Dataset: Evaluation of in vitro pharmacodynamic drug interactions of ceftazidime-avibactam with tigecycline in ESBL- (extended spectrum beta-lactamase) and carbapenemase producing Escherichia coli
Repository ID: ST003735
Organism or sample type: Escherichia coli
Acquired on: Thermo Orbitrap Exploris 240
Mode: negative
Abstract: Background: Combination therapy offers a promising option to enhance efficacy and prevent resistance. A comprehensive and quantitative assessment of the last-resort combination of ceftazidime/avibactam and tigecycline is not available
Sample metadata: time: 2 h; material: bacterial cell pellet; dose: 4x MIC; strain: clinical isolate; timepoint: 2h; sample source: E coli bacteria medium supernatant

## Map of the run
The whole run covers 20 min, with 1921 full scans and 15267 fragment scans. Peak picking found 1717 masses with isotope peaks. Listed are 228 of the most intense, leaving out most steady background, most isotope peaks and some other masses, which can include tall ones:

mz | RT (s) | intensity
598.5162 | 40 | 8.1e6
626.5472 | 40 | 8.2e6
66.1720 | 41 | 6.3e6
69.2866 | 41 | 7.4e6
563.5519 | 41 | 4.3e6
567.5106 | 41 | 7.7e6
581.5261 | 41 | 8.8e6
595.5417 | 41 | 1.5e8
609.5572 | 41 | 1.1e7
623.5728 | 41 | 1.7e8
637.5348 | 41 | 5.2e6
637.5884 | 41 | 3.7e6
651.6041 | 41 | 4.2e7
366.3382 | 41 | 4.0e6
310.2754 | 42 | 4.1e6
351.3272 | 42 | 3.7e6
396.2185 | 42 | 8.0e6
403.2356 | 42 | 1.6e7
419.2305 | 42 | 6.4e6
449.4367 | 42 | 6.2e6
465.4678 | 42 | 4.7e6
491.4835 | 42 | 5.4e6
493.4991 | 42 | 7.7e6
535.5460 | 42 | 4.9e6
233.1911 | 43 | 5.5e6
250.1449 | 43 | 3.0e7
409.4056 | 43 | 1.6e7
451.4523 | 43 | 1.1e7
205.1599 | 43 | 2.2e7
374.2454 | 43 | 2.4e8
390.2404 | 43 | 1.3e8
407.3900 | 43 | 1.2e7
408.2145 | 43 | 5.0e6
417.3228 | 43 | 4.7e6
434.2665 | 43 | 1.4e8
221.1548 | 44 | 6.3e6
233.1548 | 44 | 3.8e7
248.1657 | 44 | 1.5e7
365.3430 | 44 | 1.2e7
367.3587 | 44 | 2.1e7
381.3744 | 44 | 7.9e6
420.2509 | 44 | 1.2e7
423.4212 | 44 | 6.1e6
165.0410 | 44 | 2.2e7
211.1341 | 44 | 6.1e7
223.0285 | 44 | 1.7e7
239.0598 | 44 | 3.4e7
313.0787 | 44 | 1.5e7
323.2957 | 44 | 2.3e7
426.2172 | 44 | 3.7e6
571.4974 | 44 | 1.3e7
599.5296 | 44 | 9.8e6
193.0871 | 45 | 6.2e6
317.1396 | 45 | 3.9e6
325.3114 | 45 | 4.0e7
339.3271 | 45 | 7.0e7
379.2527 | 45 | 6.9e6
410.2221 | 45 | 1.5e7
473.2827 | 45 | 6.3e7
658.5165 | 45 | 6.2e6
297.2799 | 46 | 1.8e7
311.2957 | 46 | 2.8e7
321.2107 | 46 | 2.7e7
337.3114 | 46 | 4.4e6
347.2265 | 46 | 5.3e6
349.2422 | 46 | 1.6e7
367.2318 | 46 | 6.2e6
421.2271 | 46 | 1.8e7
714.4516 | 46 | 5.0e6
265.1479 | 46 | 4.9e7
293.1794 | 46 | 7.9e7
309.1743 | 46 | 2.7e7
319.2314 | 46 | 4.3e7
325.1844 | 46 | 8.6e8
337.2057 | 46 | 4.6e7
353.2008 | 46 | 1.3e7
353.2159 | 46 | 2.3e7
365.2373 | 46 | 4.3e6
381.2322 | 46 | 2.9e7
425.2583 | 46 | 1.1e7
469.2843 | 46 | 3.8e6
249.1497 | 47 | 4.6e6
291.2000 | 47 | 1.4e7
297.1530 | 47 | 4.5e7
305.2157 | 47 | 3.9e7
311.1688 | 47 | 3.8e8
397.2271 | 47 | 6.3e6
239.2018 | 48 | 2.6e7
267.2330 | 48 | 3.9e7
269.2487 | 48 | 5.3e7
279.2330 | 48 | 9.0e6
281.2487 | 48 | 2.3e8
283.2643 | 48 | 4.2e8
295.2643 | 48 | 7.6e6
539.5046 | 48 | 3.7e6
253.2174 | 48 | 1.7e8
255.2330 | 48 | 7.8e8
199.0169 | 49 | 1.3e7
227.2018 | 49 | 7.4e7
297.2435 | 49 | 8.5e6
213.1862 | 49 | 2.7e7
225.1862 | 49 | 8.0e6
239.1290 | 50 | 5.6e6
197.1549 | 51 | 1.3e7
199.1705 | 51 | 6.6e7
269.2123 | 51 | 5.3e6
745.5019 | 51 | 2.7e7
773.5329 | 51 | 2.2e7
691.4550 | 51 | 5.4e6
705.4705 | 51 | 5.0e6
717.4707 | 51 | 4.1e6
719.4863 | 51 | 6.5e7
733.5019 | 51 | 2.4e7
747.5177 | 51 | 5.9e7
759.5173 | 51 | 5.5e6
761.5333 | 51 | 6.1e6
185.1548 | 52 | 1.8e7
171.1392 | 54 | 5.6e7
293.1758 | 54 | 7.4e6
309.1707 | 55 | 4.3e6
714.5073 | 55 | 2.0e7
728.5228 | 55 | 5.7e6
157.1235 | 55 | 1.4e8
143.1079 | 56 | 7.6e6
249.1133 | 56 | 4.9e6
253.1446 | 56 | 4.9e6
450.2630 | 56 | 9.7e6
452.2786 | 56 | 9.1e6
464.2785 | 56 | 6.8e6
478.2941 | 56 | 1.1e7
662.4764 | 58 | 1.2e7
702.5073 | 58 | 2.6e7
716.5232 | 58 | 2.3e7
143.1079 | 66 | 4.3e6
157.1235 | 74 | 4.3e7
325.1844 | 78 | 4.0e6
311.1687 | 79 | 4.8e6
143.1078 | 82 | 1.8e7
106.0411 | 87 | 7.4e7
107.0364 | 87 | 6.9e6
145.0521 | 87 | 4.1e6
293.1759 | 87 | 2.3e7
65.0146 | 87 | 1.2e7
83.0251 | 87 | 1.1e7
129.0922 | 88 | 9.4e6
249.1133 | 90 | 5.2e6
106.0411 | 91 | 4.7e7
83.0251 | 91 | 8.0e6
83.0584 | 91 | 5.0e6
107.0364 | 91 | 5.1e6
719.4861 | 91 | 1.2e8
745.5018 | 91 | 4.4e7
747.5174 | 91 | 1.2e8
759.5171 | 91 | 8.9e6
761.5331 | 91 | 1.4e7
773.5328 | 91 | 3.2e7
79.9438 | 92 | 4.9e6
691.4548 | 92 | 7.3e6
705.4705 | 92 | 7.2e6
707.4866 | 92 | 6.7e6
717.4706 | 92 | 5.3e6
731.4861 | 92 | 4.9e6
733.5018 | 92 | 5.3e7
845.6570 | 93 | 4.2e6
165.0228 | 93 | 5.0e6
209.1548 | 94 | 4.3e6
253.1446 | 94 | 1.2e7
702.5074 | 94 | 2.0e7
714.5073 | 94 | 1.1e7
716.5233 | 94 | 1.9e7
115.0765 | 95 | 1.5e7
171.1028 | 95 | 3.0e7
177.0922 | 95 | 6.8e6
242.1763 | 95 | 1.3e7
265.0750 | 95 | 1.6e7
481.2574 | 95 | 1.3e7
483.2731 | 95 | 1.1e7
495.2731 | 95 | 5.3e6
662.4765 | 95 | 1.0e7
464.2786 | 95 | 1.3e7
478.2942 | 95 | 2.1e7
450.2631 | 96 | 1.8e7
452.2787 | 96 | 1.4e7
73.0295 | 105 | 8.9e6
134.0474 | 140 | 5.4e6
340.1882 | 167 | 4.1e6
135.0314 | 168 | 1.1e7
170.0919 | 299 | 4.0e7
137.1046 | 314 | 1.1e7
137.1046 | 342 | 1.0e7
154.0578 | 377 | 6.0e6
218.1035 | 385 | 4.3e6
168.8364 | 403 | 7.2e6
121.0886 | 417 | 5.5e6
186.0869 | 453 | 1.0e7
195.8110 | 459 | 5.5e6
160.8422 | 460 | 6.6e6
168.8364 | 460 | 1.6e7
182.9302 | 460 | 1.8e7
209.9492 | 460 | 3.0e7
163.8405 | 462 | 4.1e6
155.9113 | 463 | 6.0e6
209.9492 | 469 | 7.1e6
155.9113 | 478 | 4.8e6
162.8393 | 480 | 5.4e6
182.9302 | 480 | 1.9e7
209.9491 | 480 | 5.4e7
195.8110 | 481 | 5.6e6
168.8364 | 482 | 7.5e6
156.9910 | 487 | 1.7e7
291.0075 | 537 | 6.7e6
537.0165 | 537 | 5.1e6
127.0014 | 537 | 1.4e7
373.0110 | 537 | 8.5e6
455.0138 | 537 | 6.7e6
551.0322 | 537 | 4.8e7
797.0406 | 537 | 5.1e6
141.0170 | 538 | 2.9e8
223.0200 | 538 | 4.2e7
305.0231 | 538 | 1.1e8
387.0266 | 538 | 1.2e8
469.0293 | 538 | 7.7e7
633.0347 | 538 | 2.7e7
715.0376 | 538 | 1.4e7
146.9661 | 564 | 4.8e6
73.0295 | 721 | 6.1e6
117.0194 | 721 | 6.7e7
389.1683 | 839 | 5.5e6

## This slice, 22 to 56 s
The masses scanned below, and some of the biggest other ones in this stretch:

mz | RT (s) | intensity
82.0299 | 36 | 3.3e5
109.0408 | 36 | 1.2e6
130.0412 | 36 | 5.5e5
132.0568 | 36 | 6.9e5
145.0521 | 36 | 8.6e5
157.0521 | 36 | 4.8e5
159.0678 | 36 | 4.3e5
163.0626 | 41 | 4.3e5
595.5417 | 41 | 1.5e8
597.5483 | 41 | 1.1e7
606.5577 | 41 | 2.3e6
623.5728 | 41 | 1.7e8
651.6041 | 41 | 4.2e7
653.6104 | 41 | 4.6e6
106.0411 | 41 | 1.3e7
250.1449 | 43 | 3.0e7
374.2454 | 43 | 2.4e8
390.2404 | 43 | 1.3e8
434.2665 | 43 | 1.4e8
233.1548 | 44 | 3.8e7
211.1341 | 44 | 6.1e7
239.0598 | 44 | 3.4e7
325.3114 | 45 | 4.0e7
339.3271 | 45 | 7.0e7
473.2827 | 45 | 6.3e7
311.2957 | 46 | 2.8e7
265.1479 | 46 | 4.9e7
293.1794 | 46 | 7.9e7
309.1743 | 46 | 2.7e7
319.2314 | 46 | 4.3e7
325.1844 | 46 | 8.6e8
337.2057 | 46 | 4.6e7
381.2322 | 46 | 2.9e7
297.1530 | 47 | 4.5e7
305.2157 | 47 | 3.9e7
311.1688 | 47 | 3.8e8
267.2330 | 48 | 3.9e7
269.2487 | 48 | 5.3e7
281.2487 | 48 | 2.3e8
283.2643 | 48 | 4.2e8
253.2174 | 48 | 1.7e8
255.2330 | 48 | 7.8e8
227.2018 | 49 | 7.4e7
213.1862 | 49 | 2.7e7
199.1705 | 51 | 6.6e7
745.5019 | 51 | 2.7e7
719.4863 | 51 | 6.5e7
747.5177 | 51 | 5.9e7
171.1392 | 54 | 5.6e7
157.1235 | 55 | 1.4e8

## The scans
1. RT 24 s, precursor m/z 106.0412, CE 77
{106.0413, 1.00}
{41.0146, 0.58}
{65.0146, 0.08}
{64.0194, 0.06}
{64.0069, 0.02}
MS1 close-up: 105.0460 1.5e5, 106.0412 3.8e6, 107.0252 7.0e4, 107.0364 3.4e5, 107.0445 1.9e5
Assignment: Ion C5H4N3-, likely [M-H]- of C5H5N3; structure open.
Chance of each structure for C5H5N3 [M-H]-: 5-ethynyl-1H-imidazol-2-amine, C#Cc1cnc(N)[nH]1 (6%); CC(CC#N)=NC#N (in silico) (4%); something else (90%)

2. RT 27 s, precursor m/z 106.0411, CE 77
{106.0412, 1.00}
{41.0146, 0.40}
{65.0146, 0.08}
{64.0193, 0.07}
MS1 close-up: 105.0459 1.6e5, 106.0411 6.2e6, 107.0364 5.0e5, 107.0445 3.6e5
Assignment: Ion C5H4N3-, likely [M-H]- of C5H5N3; structure open.
Chance of each structure for C5H5N3 [M-H]-: 5-ethynyl-1H-imidazol-2-amine, C#Cc1cnc(N)[nH]1 (6%); CC(CC#N)=NC#N (in silico) (4%); something else (90%)

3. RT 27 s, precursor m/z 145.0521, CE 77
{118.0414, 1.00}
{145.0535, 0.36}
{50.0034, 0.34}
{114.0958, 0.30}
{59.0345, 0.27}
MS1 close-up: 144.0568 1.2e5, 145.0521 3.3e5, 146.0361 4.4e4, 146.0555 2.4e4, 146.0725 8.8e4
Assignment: Neutral losses: HCN to 118.0414. Tentatively 3-(2H-triazol-4-yl)pyridine, c1cncc(-c2cn[nH]n2)c1 (C7H6N4, [M-H]-).
Chance of each structure for C7H6N4 [M-H]-: 3-(2H-triazol-4-yl)pyridine, c1cncc(-c2cn[nH]n2)c1 (56%); something else (44%)

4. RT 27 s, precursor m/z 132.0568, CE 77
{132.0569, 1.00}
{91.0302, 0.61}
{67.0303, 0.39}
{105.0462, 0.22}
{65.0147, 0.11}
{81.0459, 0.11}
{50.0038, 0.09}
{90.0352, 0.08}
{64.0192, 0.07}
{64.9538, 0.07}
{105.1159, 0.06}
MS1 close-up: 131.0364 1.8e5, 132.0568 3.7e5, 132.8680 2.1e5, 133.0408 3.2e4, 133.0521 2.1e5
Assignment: Composition C7H6N3-; not identified further.

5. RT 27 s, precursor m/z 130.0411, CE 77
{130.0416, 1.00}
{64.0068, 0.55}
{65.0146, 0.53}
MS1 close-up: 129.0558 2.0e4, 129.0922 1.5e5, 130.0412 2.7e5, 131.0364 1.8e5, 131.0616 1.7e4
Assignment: Ion C7H4N3-, likely [M-H]- of C7H5N3; structure open. Class: Organonitrogen compounds.
Chance of each structure for C7H5N3 [M-H]-: 2-methylprop-1-ene-1,1,3-tricarbonitrile, CC(CC#N)=C(C#N)C#N (15%); 2-(1,3-dihydropyrrol-2-ylidene)propanedinitrile, N#CC(C#N)=C1CC=CN1 (8%); but-2-ene-1,1,4-tricarbonitrile, N#CCC=CC(C#N)C#N (5%); something else (72%)

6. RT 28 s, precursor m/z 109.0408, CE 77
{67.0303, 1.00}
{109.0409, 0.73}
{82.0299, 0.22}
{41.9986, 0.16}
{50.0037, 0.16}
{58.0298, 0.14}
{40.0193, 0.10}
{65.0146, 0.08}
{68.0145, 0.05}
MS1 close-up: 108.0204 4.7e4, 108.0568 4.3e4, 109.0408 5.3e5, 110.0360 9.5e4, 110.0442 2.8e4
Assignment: Ion C5H5N2O-, likely [M-H]- of C5H6N2O; structure open.
Chance of each structure for C5H6N2O [M-H]-: N-[(Z)-2-cyanoethenyl]acetamide, CC(=O)NC=CC#N (31%); N-(1-cyanoethenyl)acetamide, C=C(C#N)NC(C)=O (8%); something else (61%)

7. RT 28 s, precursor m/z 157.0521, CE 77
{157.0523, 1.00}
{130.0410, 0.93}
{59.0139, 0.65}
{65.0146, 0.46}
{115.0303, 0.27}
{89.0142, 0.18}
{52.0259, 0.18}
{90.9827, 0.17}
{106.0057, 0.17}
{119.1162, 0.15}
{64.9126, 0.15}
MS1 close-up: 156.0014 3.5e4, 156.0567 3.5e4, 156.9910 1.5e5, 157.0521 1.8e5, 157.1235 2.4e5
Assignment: Neutral losses: HCN to 130.0410. Ion C8H5N4-, likely [M-H]- of C8H6N4; structure open. The spectrum may be mixed.
Chance of each structure for C8H6N4 [M-H]-: [3-(cyanoamino)phenyl]cyanamide, N#CNc1cccc(NC#N)c1 (5%); [2-(cyanoamino)phenyl]cyanamide, N#CNc1ccccc1NC#N (5%); quinoxaline-2,3-diimine, N=C1N=c2ccccc2=NC1=N (5%); [4-(cyanoamino)phenyl]cyanamide, N#CNc1ccc(NC#N)cc1 (4%); something else (81%)

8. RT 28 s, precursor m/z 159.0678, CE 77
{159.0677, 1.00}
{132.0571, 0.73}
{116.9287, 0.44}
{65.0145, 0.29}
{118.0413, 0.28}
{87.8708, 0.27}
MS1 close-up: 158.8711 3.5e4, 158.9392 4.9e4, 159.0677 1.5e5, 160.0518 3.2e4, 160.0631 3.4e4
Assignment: Ion C8H7N4-, likely [M-H]- of C8H8N4; structure open.

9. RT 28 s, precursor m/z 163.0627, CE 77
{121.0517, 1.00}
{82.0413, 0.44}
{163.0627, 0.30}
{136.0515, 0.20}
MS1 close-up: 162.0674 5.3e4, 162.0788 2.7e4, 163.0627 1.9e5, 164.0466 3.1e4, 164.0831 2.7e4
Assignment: Ion C7H7N4O-, likely [M-H]- of C7H8N4O; structure open.
Chance of each structure for C7H8N4O [M-H]-: 2,5-dimethyl-1H-[1,2,4]triazolo[1,5-a]pyrimidin-7-one, Cc1cc(=O)n2[nH]c(C)nc2n1 (11%); 2-amino-5-methyl-6H-pyrazolo[1,5-a]pyrimidin-7-one, CC1=Nc2cc(N)nn2C(=O)C1 (4%); something else (85%)

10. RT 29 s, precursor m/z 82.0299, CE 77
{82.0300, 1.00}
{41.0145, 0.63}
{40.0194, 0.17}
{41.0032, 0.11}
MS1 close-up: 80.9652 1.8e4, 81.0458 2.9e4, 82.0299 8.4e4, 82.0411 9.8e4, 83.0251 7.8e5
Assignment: Best ion formula, uncertain: C4H4NO-. The spectrum may be mixed.

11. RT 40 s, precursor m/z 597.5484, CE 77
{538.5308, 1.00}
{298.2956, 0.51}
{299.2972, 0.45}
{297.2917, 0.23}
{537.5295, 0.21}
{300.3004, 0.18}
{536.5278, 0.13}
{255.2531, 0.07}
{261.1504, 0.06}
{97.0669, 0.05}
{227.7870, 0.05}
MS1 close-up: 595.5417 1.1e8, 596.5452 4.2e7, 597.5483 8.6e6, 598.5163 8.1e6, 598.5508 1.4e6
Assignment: Composition C36H71N2O4-; not identified further. What was isolated is the M+2 isotope of that ion.

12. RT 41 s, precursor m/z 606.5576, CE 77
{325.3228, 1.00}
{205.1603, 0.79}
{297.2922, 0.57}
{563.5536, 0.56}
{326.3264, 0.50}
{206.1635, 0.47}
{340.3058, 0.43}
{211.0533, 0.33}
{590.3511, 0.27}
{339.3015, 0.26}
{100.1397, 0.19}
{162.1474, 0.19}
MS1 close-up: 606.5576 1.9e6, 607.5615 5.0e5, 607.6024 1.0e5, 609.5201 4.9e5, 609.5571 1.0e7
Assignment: Neutral losses: HNCO to 563.5536. Candidate ion formulas, none certain: C37H72N3O3- 0.65. Top candidate: [M-H]- of C37H73N3O3.

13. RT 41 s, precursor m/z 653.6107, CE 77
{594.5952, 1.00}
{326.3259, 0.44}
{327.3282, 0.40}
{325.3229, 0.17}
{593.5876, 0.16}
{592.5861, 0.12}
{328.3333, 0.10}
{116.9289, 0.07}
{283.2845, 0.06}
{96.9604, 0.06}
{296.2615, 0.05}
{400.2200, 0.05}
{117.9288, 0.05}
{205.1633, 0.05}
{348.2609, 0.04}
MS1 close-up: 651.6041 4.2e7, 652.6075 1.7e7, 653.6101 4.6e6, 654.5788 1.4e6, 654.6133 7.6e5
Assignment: Ion C40H79N2O4-, likely [M+CH3COO]- of C38H76N2O2; structure open. What was isolated is the M+2 isotope of that ion.

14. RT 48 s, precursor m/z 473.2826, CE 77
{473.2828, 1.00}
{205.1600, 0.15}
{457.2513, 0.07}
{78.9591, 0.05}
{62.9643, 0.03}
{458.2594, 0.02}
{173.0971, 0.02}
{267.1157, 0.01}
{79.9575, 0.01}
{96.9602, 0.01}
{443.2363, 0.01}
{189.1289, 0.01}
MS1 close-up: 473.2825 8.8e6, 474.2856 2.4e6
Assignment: Ion C28H42O4P-, likely [M-H]- of C28H43O4P; structure open. Class: Organic phosphoric acids and derivatives.
Chance of each structure for C28H43O4P [M-H]-: bis(2,4-ditert-butylphenyl) hydrogen phosphate, CC(C)(C)c1ccc(OP(=O)(O)Oc2ccc(C(C)(C)C)cc2C(C)(C)C)c(C(C)(C)C)c1 (46%); bis(3,5-ditert-butyl-4-hydroxyphenyl)phosphinic acid, CC(C)(C)c1cc(P(=O)(O)c2cc(C(C)(C)C)c(O)c(C(C)(C)C)c2)cc(C(C)(C)C)c1O (9%); CC(C)(C)CC(C)(C)c1ccc(OP(=O)(O)Oc2ccc(C(C)(C)CC(C)(C)C)cc2)cc1 (6%); bis(3,5-ditert-butylphenyl) hydrogen phosphate, CC(C)(C)c1cc(OP(=O)(O)Oc2cc(C(C)(C)C)cc(C(C)(C)C)c2)cc(C(C)(C)C)c1 (3%); something else (36%)

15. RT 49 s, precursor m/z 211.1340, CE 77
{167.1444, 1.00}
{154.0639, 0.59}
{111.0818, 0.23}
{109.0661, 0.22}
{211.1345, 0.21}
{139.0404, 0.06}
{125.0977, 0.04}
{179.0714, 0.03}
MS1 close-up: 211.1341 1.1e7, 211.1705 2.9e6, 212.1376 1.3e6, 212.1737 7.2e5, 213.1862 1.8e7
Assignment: Ion C12H19O3-, likely [M-H]- of C12H20O3; structure open.
Chance of each structure for C12H20O3 [M-H]-: 2-tert-butyl-5,5-dimethyl-4-oxohex-2-enoic acid, CC(C)(C)C(=O)C=C(C(=O)O)C(C)(C)C (6%); 3,3-bis(2-methylpropyl)oxolane-2,5-dione, CC(C)CC1(CC(C)C)CC(=O)OC1=O (6%); 3,5-ditert-butyl-5-hydroxyfuran-2-one, CC(C)(C)C1=CC(O)(C(C)(C)C)OC1=O (6%); 3,4-ditert-butyloxolane-2,5-dione, CC(C)(C)C1C(=O)OC(=O)C1C(C)(C)C (3%); something else (79%)

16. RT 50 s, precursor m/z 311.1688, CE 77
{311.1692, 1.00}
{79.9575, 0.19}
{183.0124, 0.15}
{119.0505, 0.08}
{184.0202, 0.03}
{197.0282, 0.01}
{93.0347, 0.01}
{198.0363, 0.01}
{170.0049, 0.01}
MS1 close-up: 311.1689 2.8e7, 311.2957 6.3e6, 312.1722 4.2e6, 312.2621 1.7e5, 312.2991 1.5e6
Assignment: Ion C17H27O3S-, likely [M-H]- of C17H28O3S; structure open. Class: Benzene and substituted derivatives.
Chance of each structure for C17H28O3S [M-H]-: 4-undecan-3-ylbenzenesulfonic acid, CCCCCCCCC(CC)c1ccc(S(=O)(=O)O)cc1 (14%); 4-undecan-2-ylbenzenesulfonic acid, CCCCCCCCCC(C)c1ccc(S(=O)(=O)O)cc1 (8%); something else (78%)

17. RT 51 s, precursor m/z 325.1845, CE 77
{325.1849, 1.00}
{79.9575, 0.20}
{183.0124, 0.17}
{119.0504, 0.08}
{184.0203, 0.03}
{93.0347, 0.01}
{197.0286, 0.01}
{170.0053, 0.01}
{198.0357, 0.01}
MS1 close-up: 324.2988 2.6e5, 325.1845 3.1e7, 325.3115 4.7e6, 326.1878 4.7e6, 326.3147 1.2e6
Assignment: Ion C18H29O3S-, likely [M-H]- of C18H30O3S; structure open. Class: Benzene and substituted derivatives.
Chance of each structure for C18H30O3S [M-H]-: 4-dodecan-3-ylbenzenesulfonic acid, CCCCCCCCCC(CC)c1ccc(S(=O)(=O)O)cc1 (14%); 2-dodecan-3-ylbenzenesulfonic acid, CCCCCCCCCC(CC)c1ccccc1S(=O)(=O)O (5%); 4-dodecan-2-ylbenzenesulfonic acid, CCCCCCCCCCC(C)c1ccc(S(=O)(=O)O)cc1 (5%); something else (76%)

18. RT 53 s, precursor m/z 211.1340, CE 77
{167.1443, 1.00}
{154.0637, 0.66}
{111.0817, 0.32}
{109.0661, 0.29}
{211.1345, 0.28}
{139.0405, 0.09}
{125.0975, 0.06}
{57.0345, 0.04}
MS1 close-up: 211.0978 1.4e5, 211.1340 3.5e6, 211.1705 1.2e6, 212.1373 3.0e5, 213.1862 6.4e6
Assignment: Ion C12H19O3-, likely [M-H]- of C12H20O3; structure open.
Chance of each structure for C12H20O3 [M-H]-: 2-tert-butyl-5,5-dimethyl-4-oxohex-2-enoic acid, CC(C)(C)C(=O)C=C(C(=O)O)C(C)(C)C (6%); 3,3-bis(2-methylpropyl)oxolane-2,5-dione, CC(C)CC1(CC(C)C)CC(=O)OC1=O (6%); 3,5-ditert-butyl-5-hydroxyfuran-2-one, CC(C)(C)C1=CC(O)(C(C)(C)C)OC1=O (6%); 3,4-ditert-butyloxolane-2,5-dione, CC(C)(C)C1C(=O)OC(=O)C1C(C)(C)C (3%); something else (79%)

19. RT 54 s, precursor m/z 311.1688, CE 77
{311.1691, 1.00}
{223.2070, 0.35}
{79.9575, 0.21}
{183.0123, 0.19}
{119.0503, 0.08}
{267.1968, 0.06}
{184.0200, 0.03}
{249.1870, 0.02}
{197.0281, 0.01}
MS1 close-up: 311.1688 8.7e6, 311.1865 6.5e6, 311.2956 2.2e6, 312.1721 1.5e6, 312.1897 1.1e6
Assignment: Ion C17H27O3S-, likely [M-H]- of C17H28O3S; structure open. Class: Benzene and substituted derivatives.
Chance of each structure for C17H28O3S [M-H]-: 4-undecan-3-ylbenzenesulfonic acid, CCCCCCCCC(CC)c1ccc(S(=O)(=O)O)cc1 (8%); 4-undecan-2-ylbenzenesulfonic acid, CCCCCCCCCC(C)c1ccc(S(=O)(=O)O)cc1 (8%); something else (84%)

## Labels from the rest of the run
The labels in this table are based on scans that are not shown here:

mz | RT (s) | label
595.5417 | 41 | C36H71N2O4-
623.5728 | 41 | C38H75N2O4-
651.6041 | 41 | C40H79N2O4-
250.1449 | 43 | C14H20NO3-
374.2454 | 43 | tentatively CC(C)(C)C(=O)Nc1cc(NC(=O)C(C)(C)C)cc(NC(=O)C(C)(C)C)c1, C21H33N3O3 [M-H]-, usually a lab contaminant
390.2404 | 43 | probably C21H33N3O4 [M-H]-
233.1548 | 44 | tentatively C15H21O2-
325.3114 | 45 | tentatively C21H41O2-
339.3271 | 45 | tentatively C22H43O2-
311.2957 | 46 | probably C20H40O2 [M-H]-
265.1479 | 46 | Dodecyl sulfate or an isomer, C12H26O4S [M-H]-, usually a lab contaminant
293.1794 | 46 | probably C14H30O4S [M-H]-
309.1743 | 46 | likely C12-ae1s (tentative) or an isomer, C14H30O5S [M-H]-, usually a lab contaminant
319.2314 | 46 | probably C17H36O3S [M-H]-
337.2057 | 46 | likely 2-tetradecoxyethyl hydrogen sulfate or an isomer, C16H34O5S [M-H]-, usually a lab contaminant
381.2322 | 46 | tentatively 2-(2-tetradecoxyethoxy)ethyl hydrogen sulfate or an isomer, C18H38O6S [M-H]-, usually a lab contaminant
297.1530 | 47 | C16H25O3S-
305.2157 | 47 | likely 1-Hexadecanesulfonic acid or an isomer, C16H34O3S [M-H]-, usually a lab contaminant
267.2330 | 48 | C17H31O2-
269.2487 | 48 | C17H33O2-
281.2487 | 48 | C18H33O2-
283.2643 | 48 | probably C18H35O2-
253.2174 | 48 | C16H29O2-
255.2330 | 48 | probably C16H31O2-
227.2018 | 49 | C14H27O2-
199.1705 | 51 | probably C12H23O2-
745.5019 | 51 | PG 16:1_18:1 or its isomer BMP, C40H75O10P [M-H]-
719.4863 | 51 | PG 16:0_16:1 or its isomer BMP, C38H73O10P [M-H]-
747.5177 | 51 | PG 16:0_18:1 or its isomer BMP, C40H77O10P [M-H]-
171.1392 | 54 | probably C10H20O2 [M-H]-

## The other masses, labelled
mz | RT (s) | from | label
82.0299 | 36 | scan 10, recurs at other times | tentatively C4H4NO- (the spectrum may be mixed) (perhaps background, or a peak's tail)
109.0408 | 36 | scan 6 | probably C5H6N2O [M-H]-
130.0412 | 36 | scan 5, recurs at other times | probably C7H5N3 [M-H]- (perhaps background, or a peak's tail)
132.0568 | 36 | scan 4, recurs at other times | C7H6N3- (perhaps background, or a peak's tail)
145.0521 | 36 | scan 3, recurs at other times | tentatively 3-(2H-triazol-4-yl)pyridine, C7H6N4 [M-H]- (perhaps background, or a peak's tail)
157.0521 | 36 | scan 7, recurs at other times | probably C8H6N4 [M-H]- (the spectrum may be mixed) (perhaps background, or a peak's tail)
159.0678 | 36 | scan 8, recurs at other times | probably C8H8N4 [M-H]- (perhaps background, or a peak's tail)
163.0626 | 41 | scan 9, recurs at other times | probably C7H8N4O [M-H]- (perhaps background, or a peak's tail)
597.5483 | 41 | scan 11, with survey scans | probably an isotope peak of 595.5417
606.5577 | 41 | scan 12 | unlabelled
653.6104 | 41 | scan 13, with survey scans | probably an isotope peak of 651.6041
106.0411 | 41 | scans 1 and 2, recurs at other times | probably C5H5N3 [M-H]- (perhaps background, or a peak's tail)
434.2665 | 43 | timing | probably [M+CH3COO]- of the molecule that gives 374.2454 (C21H33N3O3), usually a lab contaminant
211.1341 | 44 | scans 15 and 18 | probably C12H20O3 [M-H]-
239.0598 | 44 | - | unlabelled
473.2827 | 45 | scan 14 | probably C28H43O4P [M-H]-
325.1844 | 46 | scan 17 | probably C18H30O3S [M-H]-
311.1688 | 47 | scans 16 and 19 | probably C17H28O3S [M-H]-
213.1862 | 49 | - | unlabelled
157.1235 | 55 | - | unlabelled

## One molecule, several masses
- At 43 s, 2 masses probably come from one molecule, tentatively CC(C)(C)C(=O)Nc1cc(NC(=O)C(C)(C)C)cc(NC(=O)C(C)(C)C)c1 (C21H33N3O3), usually a lab contaminant: 374.2454 [M-H]- and 434.2665 [M+CH3COO]-.